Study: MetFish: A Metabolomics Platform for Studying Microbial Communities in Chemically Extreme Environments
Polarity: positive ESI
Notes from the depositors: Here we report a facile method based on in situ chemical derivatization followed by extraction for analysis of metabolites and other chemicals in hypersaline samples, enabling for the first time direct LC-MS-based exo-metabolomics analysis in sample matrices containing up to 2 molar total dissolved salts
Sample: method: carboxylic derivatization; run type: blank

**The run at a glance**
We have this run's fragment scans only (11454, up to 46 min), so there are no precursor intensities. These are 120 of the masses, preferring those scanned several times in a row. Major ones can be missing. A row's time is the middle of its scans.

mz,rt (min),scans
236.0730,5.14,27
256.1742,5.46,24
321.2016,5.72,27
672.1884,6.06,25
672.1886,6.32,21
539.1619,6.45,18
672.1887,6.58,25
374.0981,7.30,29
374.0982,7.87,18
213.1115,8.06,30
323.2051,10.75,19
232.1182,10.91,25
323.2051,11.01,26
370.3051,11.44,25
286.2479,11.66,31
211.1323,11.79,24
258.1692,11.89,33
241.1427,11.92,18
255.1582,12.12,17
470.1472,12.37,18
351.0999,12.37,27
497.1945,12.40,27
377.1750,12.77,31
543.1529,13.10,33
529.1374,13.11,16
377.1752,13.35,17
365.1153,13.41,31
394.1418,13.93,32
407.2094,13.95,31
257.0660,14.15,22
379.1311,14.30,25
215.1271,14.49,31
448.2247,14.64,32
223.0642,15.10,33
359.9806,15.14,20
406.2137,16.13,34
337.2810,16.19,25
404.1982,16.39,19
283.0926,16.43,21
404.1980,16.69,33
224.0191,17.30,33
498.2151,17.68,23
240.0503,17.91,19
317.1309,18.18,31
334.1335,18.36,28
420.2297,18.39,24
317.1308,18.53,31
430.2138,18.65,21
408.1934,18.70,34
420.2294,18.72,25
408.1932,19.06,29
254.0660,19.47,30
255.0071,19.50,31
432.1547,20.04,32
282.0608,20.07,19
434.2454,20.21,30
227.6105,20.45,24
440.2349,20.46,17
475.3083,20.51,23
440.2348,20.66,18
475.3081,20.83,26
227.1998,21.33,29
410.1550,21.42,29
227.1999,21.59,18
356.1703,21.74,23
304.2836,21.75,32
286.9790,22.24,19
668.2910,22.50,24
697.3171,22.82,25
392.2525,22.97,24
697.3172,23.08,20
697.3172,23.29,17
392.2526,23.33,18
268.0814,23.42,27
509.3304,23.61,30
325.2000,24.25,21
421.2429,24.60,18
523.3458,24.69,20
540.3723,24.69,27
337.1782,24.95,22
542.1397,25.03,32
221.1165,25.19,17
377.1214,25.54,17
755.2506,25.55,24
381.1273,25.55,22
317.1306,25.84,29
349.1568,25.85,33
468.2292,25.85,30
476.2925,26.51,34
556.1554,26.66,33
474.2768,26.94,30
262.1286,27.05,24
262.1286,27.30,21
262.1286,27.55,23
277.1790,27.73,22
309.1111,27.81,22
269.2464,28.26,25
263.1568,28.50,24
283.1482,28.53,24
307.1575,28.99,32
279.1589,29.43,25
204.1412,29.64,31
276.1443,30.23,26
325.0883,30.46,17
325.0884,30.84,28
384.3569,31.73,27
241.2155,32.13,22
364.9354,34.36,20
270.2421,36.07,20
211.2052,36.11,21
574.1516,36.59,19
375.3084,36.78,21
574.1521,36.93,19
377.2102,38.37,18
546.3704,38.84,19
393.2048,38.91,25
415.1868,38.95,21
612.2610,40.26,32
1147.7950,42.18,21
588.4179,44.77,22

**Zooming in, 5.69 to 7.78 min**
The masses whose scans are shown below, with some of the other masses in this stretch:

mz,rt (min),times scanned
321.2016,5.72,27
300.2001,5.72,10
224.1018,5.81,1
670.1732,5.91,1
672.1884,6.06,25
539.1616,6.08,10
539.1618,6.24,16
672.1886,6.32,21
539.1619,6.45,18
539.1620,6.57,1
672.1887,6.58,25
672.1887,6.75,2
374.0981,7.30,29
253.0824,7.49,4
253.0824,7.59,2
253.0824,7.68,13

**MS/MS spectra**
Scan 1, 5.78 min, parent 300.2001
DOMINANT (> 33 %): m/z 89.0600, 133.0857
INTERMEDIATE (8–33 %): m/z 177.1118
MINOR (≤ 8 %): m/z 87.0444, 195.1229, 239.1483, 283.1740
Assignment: Formula C12H26O7, ion [M+NH4]+. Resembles Hexaethylene glycol (OCCOCCOCCOCCOCCOCCO) but not peak for peak; possibly an isomer.
Annotated peaks:
- m/z 87.0444 C4H7O2+
- m/z 89.0600 C4H9O2+
- m/z 133.0857 C6H13O3+
- m/z 283.1740 C12H27O7+ (NH3 lost)

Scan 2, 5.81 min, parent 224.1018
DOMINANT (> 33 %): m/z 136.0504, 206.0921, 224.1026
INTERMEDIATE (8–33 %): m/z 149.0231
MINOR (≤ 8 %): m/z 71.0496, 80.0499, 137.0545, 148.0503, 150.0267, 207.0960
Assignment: Ion C10H14N3O3+, likely [M+H]+ of C10H13N3O3; structure open.
Ranked candidates for C10H13N3O3 [M+H]+:
- N=c1ccn2c(n1)OC1C(O)C(CO)CC12 (0.13)
- not listed (0.87)
Annotated peaks:
- m/z 71.0496 C4H7O+
- m/z 136.0504 C6H6N3O+ (C4H8O2 lost)
- m/z 148.0503 C7H6N3O+ (C3H8O2 lost)
- m/z 149.0231 C8H5O3+ (C2H9N3 lost)
- m/z 206.0921 C10H12N3O2+ (H2O lost)
- m/z 224.1026 C10H14N3O3+ precursor

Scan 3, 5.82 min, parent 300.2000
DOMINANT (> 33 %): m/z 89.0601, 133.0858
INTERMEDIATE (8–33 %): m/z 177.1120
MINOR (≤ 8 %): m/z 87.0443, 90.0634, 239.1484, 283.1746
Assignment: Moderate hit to Hexaethylene glycol, OCCOCCOCCOCCOCCOCCO; C12H26O7 as [M+NH4]+. The formula is firmer than the structure.
Annotated peaks:
- m/z 87.0443 C4H7O2+
- m/z 89.0601 C4H9O2+
- m/z 133.0858 C6H13O3+
- m/z 283.1746 C12H27O7+ (NH3 lost)

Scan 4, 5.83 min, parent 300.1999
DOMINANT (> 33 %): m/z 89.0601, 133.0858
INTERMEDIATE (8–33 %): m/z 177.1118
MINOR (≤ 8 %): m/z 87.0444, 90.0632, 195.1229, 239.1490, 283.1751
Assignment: Level 3: C12H26O7 | [M+NH4]+ | Hexaethylene glycol or isomer | OCCOCCOCCOCCOCCOCCO.
Annotated peaks:
- m/z 87.0444 C4H7O2+
- m/z 89.0601 C4H9O2+
- m/z 133.0858 C6H13O3+
- m/z 283.1751 C12H27O7+ (NH3 lost)

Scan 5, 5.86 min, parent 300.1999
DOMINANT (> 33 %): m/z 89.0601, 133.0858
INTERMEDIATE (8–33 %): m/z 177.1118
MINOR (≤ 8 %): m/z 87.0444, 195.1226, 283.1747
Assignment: Tentative: Hexaethylene glycol (C12H26O7, [M+NH4]+), OCCOCCOCCOCCOCCOCCO, or a close isomer.
Annotated peaks:
- m/z 87.0444 C4H7O2+
- m/z 89.0601 C4H9O2+
- m/z 133.0858 C6H13O3+
- m/z 283.1747 C12H27O7+ (NH3 lost)

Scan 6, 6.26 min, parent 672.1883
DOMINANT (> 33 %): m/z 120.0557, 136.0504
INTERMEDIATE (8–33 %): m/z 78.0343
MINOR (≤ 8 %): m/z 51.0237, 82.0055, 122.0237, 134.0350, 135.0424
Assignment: Level 4: C38H22FN9O3 | [M+H]+.
Annotated peaks:
- m/z 136.0504 C6H6N3O+

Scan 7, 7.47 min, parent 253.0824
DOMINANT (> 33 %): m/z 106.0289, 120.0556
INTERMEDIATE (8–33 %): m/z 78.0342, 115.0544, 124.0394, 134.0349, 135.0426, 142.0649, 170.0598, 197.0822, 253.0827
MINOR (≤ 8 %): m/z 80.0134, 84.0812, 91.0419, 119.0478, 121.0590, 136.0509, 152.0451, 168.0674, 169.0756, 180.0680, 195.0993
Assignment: Ion C12H9N6O+, likely [M+H]+ of C12H8N6O; structure open.
Ranked candidates for C12H8N6O [M+H]+:
- 1-(benzotriazol-1-yloxy)benzotriazole, c1ccc2c(c1)nnn2On1nnc2ccccc21 (0.25)
- 5-(2H-benzotriazol-5-yloxy)-2H-benzotriazole, c1cc2n[nH]nc2cc1Oc1ccc2n[nH]nc2c1 (0.05)
- not listed (0.70)
Annotated peaks:
- m/z 78.0342 C5H4N+
- m/z 80.0134 C4H2NO+
- m/z 106.0289 C6H4NO+
- m/z 120.0556 C6H6N3+
- m/z 134.0349 C6H4N3O+
- m/z 135.0426 C6H5N3O+•
- m/z 197.0822 C11H9N4+ (CN2O lost)
- m/z 253.0827 C12H9N6O+ precursor

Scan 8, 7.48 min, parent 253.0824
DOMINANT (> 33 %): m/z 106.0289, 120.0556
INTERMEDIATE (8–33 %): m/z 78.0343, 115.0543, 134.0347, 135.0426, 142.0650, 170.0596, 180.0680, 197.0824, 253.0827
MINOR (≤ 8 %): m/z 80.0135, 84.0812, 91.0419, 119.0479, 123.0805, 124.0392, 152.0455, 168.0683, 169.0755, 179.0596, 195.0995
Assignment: Ion C12H9N6O+, likely [M+H]+ of C12H8N6O; structure open. Class: Benzotriazoles.
Ranked candidates for C12H8N6O [M+H]+:
- 1-(benzotriazol-1-yloxy)benzotriazole, c1ccc2c(c1)nnn2On1nnc2ccccc21 (0.25)
- 5-(2H-benzotriazol-5-yloxy)-2H-benzotriazole, c1cc2n[nH]nc2cc1Oc1ccc2n[nH]nc2c1 (0.05)
- not listed (0.70)
Annotated peaks:
- m/z 78.0343 C5H4N+
- m/z 80.0135 C4H2NO+
- m/z 106.0289 C6H4NO+
- m/z 120.0556 C6H6N3+
- m/z 134.0347 C6H4N3O+
- m/z 135.0426 C6H5N3O+•
- m/z 197.0824 C11H9N4+ (CN2O lost)
- m/z 253.0827 C12H9N6O+ precursor

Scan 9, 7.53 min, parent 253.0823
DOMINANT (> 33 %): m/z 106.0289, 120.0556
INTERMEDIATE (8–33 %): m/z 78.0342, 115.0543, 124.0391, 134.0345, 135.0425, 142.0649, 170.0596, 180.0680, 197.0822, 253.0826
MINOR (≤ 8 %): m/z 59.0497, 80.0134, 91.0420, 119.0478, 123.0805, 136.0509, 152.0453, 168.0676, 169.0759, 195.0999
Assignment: Ion C12H9N6O+, likely [M+H]+ of C12H8N6O; structure open.
Ranked candidates for C12H8N6O [M+H]+:
- 1-(benzotriazol-1-yloxy)benzotriazole, c1ccc2c(c1)nnn2On1nnc2ccccc21 (0.24)
- 5-(2H-benzotriazol-5-yloxy)-2H-benzotriazole, c1cc2n[nH]nc2cc1Oc1ccc2n[nH]nc2c1 (0.05)
- not listed (0.71)
Annotated peaks:
- m/z 78.0342 C5H4N+
- m/z 80.0134 C4H2NO+
- m/z 106.0289 C6H4NO+
- m/z 120.0556 C6H6N3+
- m/z 134.0345 C6H4N3O+
- m/z 135.0425 C6H5N3O+•
- m/z 197.0822 C11H9N4+ (CN2O lost)
- m/z 253.0826 C12H9N6O+ precursor

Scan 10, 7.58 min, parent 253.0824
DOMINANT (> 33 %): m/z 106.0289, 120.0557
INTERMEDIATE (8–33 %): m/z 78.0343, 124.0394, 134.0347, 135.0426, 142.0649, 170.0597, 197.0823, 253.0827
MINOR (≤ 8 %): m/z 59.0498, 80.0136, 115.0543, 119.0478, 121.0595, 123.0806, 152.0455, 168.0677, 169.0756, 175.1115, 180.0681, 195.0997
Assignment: Ion C12H9N6O+, likely [M+H]+ of C12H8N6O; structure open.
Ranked candidates for C12H8N6O [M+H]+:
- 1-(benzotriazol-1-yloxy)benzotriazole, c1ccc2c(c1)nnn2On1nnc2ccccc21 (0.24)
- 5-(2H-benzotriazol-5-yloxy)-2H-benzotriazole, c1cc2n[nH]nc2cc1Oc1ccc2n[nH]nc2c1 (0.05)
- not listed (0.71)
Annotated peaks:
- m/z 78.0343 C5H4N+
- m/z 80.0136 C4H2NO+
- m/z 106.0289 C6H4NO+
- m/z 120.0557 C6H6N3+
- m/z 134.0347 C6H4N3O+
- m/z 135.0426 C6H5N3O+•
- m/z 197.0823 C11H9N4+ (CN2O lost)
- m/z 253.0827 C12H9N6O+ precursor

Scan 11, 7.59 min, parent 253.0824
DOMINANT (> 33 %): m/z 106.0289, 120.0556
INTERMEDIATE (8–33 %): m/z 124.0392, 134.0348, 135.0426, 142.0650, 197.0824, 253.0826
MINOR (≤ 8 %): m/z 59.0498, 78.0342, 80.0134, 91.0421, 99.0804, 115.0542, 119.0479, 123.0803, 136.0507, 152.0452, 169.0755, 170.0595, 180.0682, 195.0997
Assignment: Ion C12H9N6O+, likely [M+H]+ of C12H8N6O; structure open.
Ranked candidates for C12H8N6O [M+H]+:
- 1-(benzotriazol-1-yloxy)benzotriazole, c1ccc2c(c1)nnn2On1nnc2ccccc21 (0.24)
- 5-(2H-benzotriazol-5-yloxy)-2H-benzotriazole, c1cc2n[nH]nc2cc1Oc1ccc2n[nH]nc2c1 (0.05)
- not listed (0.71)
Annotated peaks:
- m/z 78.0342 C5H4N+
- m/z 80.0134 C4H2NO+
- m/z 106.0289 C6H4NO+
- m/z 120.0556 C6H6N3+
- m/z 134.0348 C6H4N3O+
- m/z 135.0426 C6H5N3O+•
- m/z 197.0824 C11H9N4+ (CN2O lost)
- m/z 253.0826 C12H9N6O+ precursor

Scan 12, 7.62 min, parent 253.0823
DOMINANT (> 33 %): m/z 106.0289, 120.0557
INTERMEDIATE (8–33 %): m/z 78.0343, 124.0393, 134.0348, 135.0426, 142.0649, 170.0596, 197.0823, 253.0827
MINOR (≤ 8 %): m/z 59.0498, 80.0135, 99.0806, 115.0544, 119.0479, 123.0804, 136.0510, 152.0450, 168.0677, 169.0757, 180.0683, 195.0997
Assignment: Ion C12H9N6O+, likely [M+H]+ of C12H8N6O; structure open.
Ranked candidates for C12H8N6O [M+H]+:
- 1-(benzotriazol-1-yloxy)benzotriazole, c1ccc2c(c1)nnn2On1nnc2ccccc21 (0.24)
- 5-(2H-benzotriazol-5-yloxy)-2H-benzotriazole, c1cc2n[nH]nc2cc1Oc1ccc2n[nH]nc2c1 (0.05)
- not listed (0.71)
Annotated peaks:
- m/z 78.0343 C5H4N+
- m/z 80.0135 C4H2NO+
- m/z 106.0289 C6H4NO+
- m/z 120.0557 C6H6N3+
- m/z 134.0348 C6H4N3O+
- m/z 135.0426 C6H5N3O+•
- m/z 197.0823 C11H9N4+ (CN2O lost)
- m/z 253.0827 C12H9N6O+ precursor

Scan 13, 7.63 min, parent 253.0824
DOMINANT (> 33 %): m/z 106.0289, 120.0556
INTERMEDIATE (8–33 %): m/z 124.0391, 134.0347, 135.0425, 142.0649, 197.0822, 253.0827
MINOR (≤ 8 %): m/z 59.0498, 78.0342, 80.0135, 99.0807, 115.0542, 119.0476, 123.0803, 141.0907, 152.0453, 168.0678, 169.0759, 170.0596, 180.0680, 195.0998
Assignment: Ion C12H9N6O+, likely [M+H]+ of C12H8N6O; structure open.
Ranked candidates for C12H8N6O [M+H]+:
- 1-(benzotriazol-1-yloxy)benzotriazole, c1ccc2c(c1)nnn2On1nnc2ccccc21 (0.24)
- 5-(2H-benzotriazol-5-yloxy)-2H-benzotriazole, c1cc2n[nH]nc2cc1Oc1ccc2n[nH]nc2c1 (0.05)
- not listed (0.71)
Annotated peaks:
- m/z 78.0342 C5H4N+
- m/z 106.0289 C6H4NO+
- m/z 120.0556 C6H6N3+
- m/z 134.0347 C6H4N3O+
- m/z 135.0425 C6H5N3O+•
- m/z 197.0822 C11H9N4+ (CN2O lost)
- m/z 253.0827 C12H9N6O+ precursor

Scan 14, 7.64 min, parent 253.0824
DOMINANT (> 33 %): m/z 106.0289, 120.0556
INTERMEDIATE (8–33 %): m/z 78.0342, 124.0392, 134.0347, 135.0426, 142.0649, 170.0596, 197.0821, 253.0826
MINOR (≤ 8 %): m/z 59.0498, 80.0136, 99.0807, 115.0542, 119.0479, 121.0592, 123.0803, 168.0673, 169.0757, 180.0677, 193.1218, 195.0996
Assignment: Ion C12H9N6O+, likely [M+H]+ of C12H8N6O; structure open.
Ranked candidates for C12H8N6O [M+H]+:
- 1-(benzotriazol-1-yloxy)benzotriazole, c1ccc2c(c1)nnn2On1nnc2ccccc21 (0.24)
- 5-(2H-benzotriazol-5-yloxy)-2H-benzotriazole, c1cc2n[nH]nc2cc1Oc1ccc2n[nH]nc2c1 (0.05)
- not listed (0.71)
Annotated peaks:
- m/z 78.0342 C5H4N+
- m/z 80.0136 C4H2NO+
- m/z 106.0289 C6H4NO+
- m/z 120.0556 C6H6N3+
- m/z 134.0347 C6H4N3O+
- m/z 135.0426 C6H5N3O+•
- m/z 197.0821 C11H9N4+ (CN2O lost)
- m/z 253.0826 C12H9N6O+ precursor

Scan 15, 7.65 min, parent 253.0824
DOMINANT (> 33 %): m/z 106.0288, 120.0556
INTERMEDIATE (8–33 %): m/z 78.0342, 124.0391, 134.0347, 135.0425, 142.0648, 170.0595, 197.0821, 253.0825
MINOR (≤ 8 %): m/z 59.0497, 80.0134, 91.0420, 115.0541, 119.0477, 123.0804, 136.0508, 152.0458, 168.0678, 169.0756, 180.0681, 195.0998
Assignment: Ion C12H9N6O+, likely [M+H]+ of C12H8N6O; structure open.
Ranked candidates for C12H8N6O [M+H]+:
- 1-(benzotriazol-1-yloxy)benzotriazole, c1ccc2c(c1)nnn2On1nnc2ccccc21 (0.24)
- 5-(2H-benzotriazol-5-yloxy)-2H-benzotriazole, c1cc2n[nH]nc2cc1Oc1ccc2n[nH]nc2c1 (0.05)
- not listed (0.71)
Annotated peaks:
- m/z 78.0342 C5H4N+
- m/z 80.0134 C4H2NO+
- m/z 106.0288 C6H4NO+
- m/z 120.0556 C6H6N3+
- m/z 134.0347 C6H4N3O+
- m/z 135.0425 C6H5N3O+•
- m/z 197.0821 C11H9N4+ (CN2O lost)
- m/z 253.0825 C12H9N6O+ precursor

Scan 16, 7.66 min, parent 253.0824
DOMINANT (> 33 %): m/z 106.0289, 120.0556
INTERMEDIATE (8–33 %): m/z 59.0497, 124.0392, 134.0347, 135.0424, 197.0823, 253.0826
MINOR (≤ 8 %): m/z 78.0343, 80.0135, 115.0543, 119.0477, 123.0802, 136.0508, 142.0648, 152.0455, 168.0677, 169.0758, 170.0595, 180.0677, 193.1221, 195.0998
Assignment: Ion C12H9N6O+, likely [M+H]+ of C12H8N6O; structure open.
Ranked candidates for C12H8N6O [M+H]+:
- 1-(benzotriazol-1-yloxy)benzotriazole, c1ccc2c(c1)nnn2On1nnc2ccccc21 (0.24)
- 5-(2H-benzotriazol-5-yloxy)-2H-benzotriazole, c1cc2n[nH]nc2cc1Oc1ccc2n[nH]nc2c1 (0.05)
- not listed (0.71)
Annotated peaks:
- m/z 78.0343 C5H4N+
- m/z 80.0135 C4H2NO+
- m/z 106.0289 C6H4NO+
- m/z 120.0556 C6H6N3+
- m/z 134.0347 C6H4N3O+
- m/z 135.0424 C6H5N3O+•
- m/z 136.0508 C6H6N3O+
- m/z 197.0823 C11H9N4+ (CN2O lost)
- m/z 253.0826 C12H9N6O+ precursor

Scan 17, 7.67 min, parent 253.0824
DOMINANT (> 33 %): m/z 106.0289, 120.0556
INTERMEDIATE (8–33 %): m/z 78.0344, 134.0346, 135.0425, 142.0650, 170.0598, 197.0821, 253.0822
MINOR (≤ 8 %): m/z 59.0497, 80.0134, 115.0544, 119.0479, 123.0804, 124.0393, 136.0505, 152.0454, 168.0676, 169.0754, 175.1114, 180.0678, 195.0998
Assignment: Ion C12H9N6O+, likely [M+H]+ of C12H8N6O; structure open.
Ranked candidates for C12H8N6O [M+H]+:
- 1-(benzotriazol-1-yloxy)benzotriazole, c1ccc2c(c1)nnn2On1nnc2ccccc21 (0.24)
- 5-(2H-benzotriazol-5-yloxy)-2H-benzotriazole, c1cc2n[nH]nc2cc1Oc1ccc2n[nH]nc2c1 (0.05)
- not listed (0.71)
Annotated peaks:
- m/z 78.0344 C5H4N+
- m/z 80.0134 C4H2NO+
- m/z 106.0289 C6H4NO+
- m/z 120.0556 C6H6N3+
- m/z 134.0346 C6H4N3O+
- m/z 135.0425 C6H5N3O+•
- m/z 136.0505 C6H6N3O+
- m/z 197.0821 C11H9N4+ (CN2O lost)
- m/z 253.0822 C12H9N6O+ precursor

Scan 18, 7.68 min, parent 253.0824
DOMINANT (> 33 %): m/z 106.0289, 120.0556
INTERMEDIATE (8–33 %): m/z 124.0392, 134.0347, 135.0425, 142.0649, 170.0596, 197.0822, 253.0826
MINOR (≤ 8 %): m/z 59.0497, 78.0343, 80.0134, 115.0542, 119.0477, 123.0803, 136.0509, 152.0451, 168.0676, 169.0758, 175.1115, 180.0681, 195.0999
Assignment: Ion C12H9N6O+, likely [M+H]+ of C12H8N6O; structure open. Class: Benzotriazoles.
Ranked candidates for C12H8N6O [M+H]+:
- 1-(benzotriazol-1-yloxy)benzotriazole, c1ccc2c(c1)nnn2On1nnc2ccccc21 (0.24)
- 5-(2H-benzotriazol-5-yloxy)-2H-benzotriazole, c1cc2n[nH]nc2cc1Oc1ccc2n[nH]nc2c1 (0.05)
- not listed (0.71)
Annotated peaks:
- m/z 78.0343 C5H4N+
- m/z 80.0134 C4H2NO+
- m/z 106.0289 C6H4NO+
- m/z 120.0556 C6H6N3+
- m/z 134.0347 C6H4N3O+
- m/z 135.0425 C6H5N3O+•
- m/z 197.0822 C11H9N4+ (CN2O lost)
- m/z 253.0826 C12H9N6O+ precursor

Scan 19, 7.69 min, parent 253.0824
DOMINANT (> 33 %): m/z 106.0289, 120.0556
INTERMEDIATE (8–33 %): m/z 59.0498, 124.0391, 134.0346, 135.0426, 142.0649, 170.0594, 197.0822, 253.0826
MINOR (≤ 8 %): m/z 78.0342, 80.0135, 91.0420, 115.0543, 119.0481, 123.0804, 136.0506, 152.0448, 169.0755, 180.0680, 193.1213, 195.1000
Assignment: Ion C12H9N6O+, likely [M+H]+ of C12H8N6O; structure open.
Ranked candidates for C12H8N6O [M+H]+:
- 1-(benzotriazol-1-yloxy)benzotriazole, c1ccc2c(c1)nnn2On1nnc2ccccc21 (0.24)
- 5-(2H-benzotriazol-5-yloxy)-2H-benzotriazole, c1cc2n[nH]nc2cc1Oc1ccc2n[nH]nc2c1 (0.05)
- not listed (0.71)
Annotated peaks:
- m/z 78.0342 C5H4N+
- m/z 80.0135 C4H2NO+
- m/z 106.0289 C6H4NO+
- m/z 120.0556 C6H6N3+
- m/z 134.0346 C6H4N3O+
- m/z 135.0426 C6H5N3O+•
- m/z 136.0506 C6H6N3O+
- m/z 197.0822 C11H9N4+ (CN2O lost)
- m/z 253.0826 C12H9N6O+ precursor

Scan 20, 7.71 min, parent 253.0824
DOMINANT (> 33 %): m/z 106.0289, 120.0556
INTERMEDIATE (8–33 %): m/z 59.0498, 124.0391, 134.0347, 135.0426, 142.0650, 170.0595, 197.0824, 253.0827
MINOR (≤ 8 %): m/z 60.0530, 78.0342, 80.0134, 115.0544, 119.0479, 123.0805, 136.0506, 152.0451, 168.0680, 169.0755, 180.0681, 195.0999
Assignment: Ion C12H9N6O+, likely [M+H]+ of C12H8N6O; structure open.
Ranked candidates for C12H8N6O [M+H]+:
- 1-(benzotriazol-1-yloxy)benzotriazole, c1ccc2c(c1)nnn2On1nnc2ccccc21 (0.24)
- 5-(2H-benzotriazol-5-yloxy)-2H-benzotriazole, c1cc2n[nH]nc2cc1Oc1ccc2n[nH]nc2c1 (0.05)
- not listed (0.71)
Annotated peaks:
- m/z 78.0342 C5H4N+
- m/z 106.0289 C6H4NO+
- m/z 120.0556 C6H6N3+
- m/z 134.0347 C6H4N3O+
- m/z 135.0426 C6H5N3O+•
- m/z 197.0824 C11H9N4+ (CN2O lost)
- m/z 253.0827 C12H9N6O+ precursor

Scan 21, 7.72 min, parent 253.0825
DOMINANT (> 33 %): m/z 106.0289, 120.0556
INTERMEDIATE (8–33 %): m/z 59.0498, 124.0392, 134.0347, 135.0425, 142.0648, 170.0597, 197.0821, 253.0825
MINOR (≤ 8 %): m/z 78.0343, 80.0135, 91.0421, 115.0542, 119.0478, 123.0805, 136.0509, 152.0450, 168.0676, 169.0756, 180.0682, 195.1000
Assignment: Ion C12H9N6O+, likely [M+H]+ of C12H8N6O; structure open.
Ranked candidates for C12H8N6O [M+H]+:
- 1-(benzotriazol-1-yloxy)benzotriazole, c1ccc2c(c1)nnn2On1nnc2ccccc21 (0.24)
- 5-(2H-benzotriazol-5-yloxy)-2H-benzotriazole, c1cc2n[nH]nc2cc1Oc1ccc2n[nH]nc2c1 (0.05)
- not listed (0.71)
Annotated peaks:
- m/z 78.0343 C5H4N+
- m/z 80.0135 C4H2NO+
- m/z 106.0289 C6H4NO+
- m/z 120.0556 C6H6N3+
- m/z 134.0347 C6H4N3O+
- m/z 135.0425 C6H5N3O+•
- m/z 197.0821 C11H9N4+ (CN2O lost)
- m/z 253.0825 C12H9N6O+ precursor

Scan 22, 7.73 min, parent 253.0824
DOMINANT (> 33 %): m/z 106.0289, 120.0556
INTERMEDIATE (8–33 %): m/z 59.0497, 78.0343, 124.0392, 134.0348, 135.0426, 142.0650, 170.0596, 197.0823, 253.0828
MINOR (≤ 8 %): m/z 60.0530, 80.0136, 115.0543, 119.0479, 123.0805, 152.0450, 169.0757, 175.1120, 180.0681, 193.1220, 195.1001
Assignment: Ion C12H9N6O+, likely [M+H]+ of C12H8N6O; structure open.
Ranked candidates for C12H8N6O [M+H]+:
- 1-(benzotriazol-1-yloxy)benzotriazole, c1ccc2c(c1)nnn2On1nnc2ccccc21 (0.24)
- 5-(2H-benzotriazol-5-yloxy)-2H-benzotriazole, c1cc2n[nH]nc2cc1Oc1ccc2n[nH]nc2c1 (0.05)
- not listed (0.71)
Annotated peaks:
- m/z 78.0343 C5H4N+
- m/z 80.0136 C4H2NO+
- m/z 106.0289 C6H4NO+
- m/z 120.0556 C6H6N3+
- m/z 134.0348 C6H4N3O+
- m/z 135.0426 C6H5N3O+•
- m/z 197.0823 C11H9N4+ (CN2O lost)
- m/z 253.0828 C12H9N6O+ precursor

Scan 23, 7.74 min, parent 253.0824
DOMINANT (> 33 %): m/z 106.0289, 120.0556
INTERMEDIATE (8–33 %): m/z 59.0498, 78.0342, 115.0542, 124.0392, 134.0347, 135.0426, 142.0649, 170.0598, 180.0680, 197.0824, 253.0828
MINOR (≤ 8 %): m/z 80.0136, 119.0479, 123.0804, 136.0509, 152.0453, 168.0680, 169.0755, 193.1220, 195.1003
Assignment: Ion C12H9N6O+, likely [M+H]+ of C12H8N6O; structure open.
Ranked candidates for C12H8N6O [M+H]+:
- 1-(benzotriazol-1-yloxy)benzotriazole, c1ccc2c(c1)nnn2On1nnc2ccccc21 (0.24)
- 5-(2H-benzotriazol-5-yloxy)-2H-benzotriazole, c1cc2n[nH]nc2cc1Oc1ccc2n[nH]nc2c1 (0.05)
- not listed (0.71)
Annotated peaks:
- m/z 78.0342 C5H4N+
- m/z 80.0136 C4H2NO+
- m/z 106.0289 C6H4NO+
- m/z 120.0556 C6H6N3+
- m/z 134.0347 C6H4N3O+
- m/z 135.0426 C6H5N3O+•
- m/z 136.0509 C6H6N3O+
- m/z 197.0824 C11H9N4+ (CN2O lost)
- m/z 253.0828 C12H9N6O+ precursor

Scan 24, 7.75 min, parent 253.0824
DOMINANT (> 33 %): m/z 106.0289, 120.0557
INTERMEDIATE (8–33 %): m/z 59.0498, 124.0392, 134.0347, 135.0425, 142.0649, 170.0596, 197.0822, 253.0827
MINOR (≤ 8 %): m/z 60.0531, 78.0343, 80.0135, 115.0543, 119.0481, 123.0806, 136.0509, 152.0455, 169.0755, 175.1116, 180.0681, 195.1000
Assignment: Ion C12H9N6O+, likely [M+H]+ of C12H8N6O; structure open. Class: Benzotriazoles.
Ranked candidates for C12H8N6O [M+H]+:
- 1-(benzotriazol-1-yloxy)benzotriazole, c1ccc2c(c1)nnn2On1nnc2ccccc21 (0.24)
- 5-(2H-benzotriazol-5-yloxy)-2H-benzotriazole, c1cc2n[nH]nc2cc1Oc1ccc2n[nH]nc2c1 (0.05)
- not listed (0.71)
Annotated peaks:
- m/z 78.0343 C5H4N+
- m/z 80.0135 C4H2NO+
- m/z 106.0289 C6H4NO+
- m/z 119.0481 C8H7O+
- m/z 120.0557 C6H6N3+
- m/z 134.0347 C6H4N3O+
- m/z 135.0425 C6H5N3O+•
- m/z 197.0822 C11H9N4+ (CN2O lost)
- m/z 253.0827 C12H9N6O+ precursor

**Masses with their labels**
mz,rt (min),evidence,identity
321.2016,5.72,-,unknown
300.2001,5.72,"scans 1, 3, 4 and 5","tentatively Hexaethylene glycol or an isomer, C12H26O7 [M+NH4]+, usually a lab contaminant"
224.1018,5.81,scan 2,probably C10H13N3O3 [M+H]+
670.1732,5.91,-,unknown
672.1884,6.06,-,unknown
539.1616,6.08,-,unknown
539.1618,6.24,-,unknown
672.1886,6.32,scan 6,probably C38H22FN9O3 [M+H]+
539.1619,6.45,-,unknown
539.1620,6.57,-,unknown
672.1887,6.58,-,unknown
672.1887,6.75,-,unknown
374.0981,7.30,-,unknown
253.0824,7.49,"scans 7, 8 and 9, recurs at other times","probably C12H8N6O [M+H]+ (perhaps background, or a peak's tail)"
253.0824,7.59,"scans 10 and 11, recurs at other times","probably C12H8N6O [M+H]+ (perhaps background, or a peak's tail)"
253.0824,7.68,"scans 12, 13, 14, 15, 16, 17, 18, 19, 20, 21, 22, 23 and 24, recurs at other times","probably C12H8N6O [M+H]+ (perhaps background, or a peak's tail)"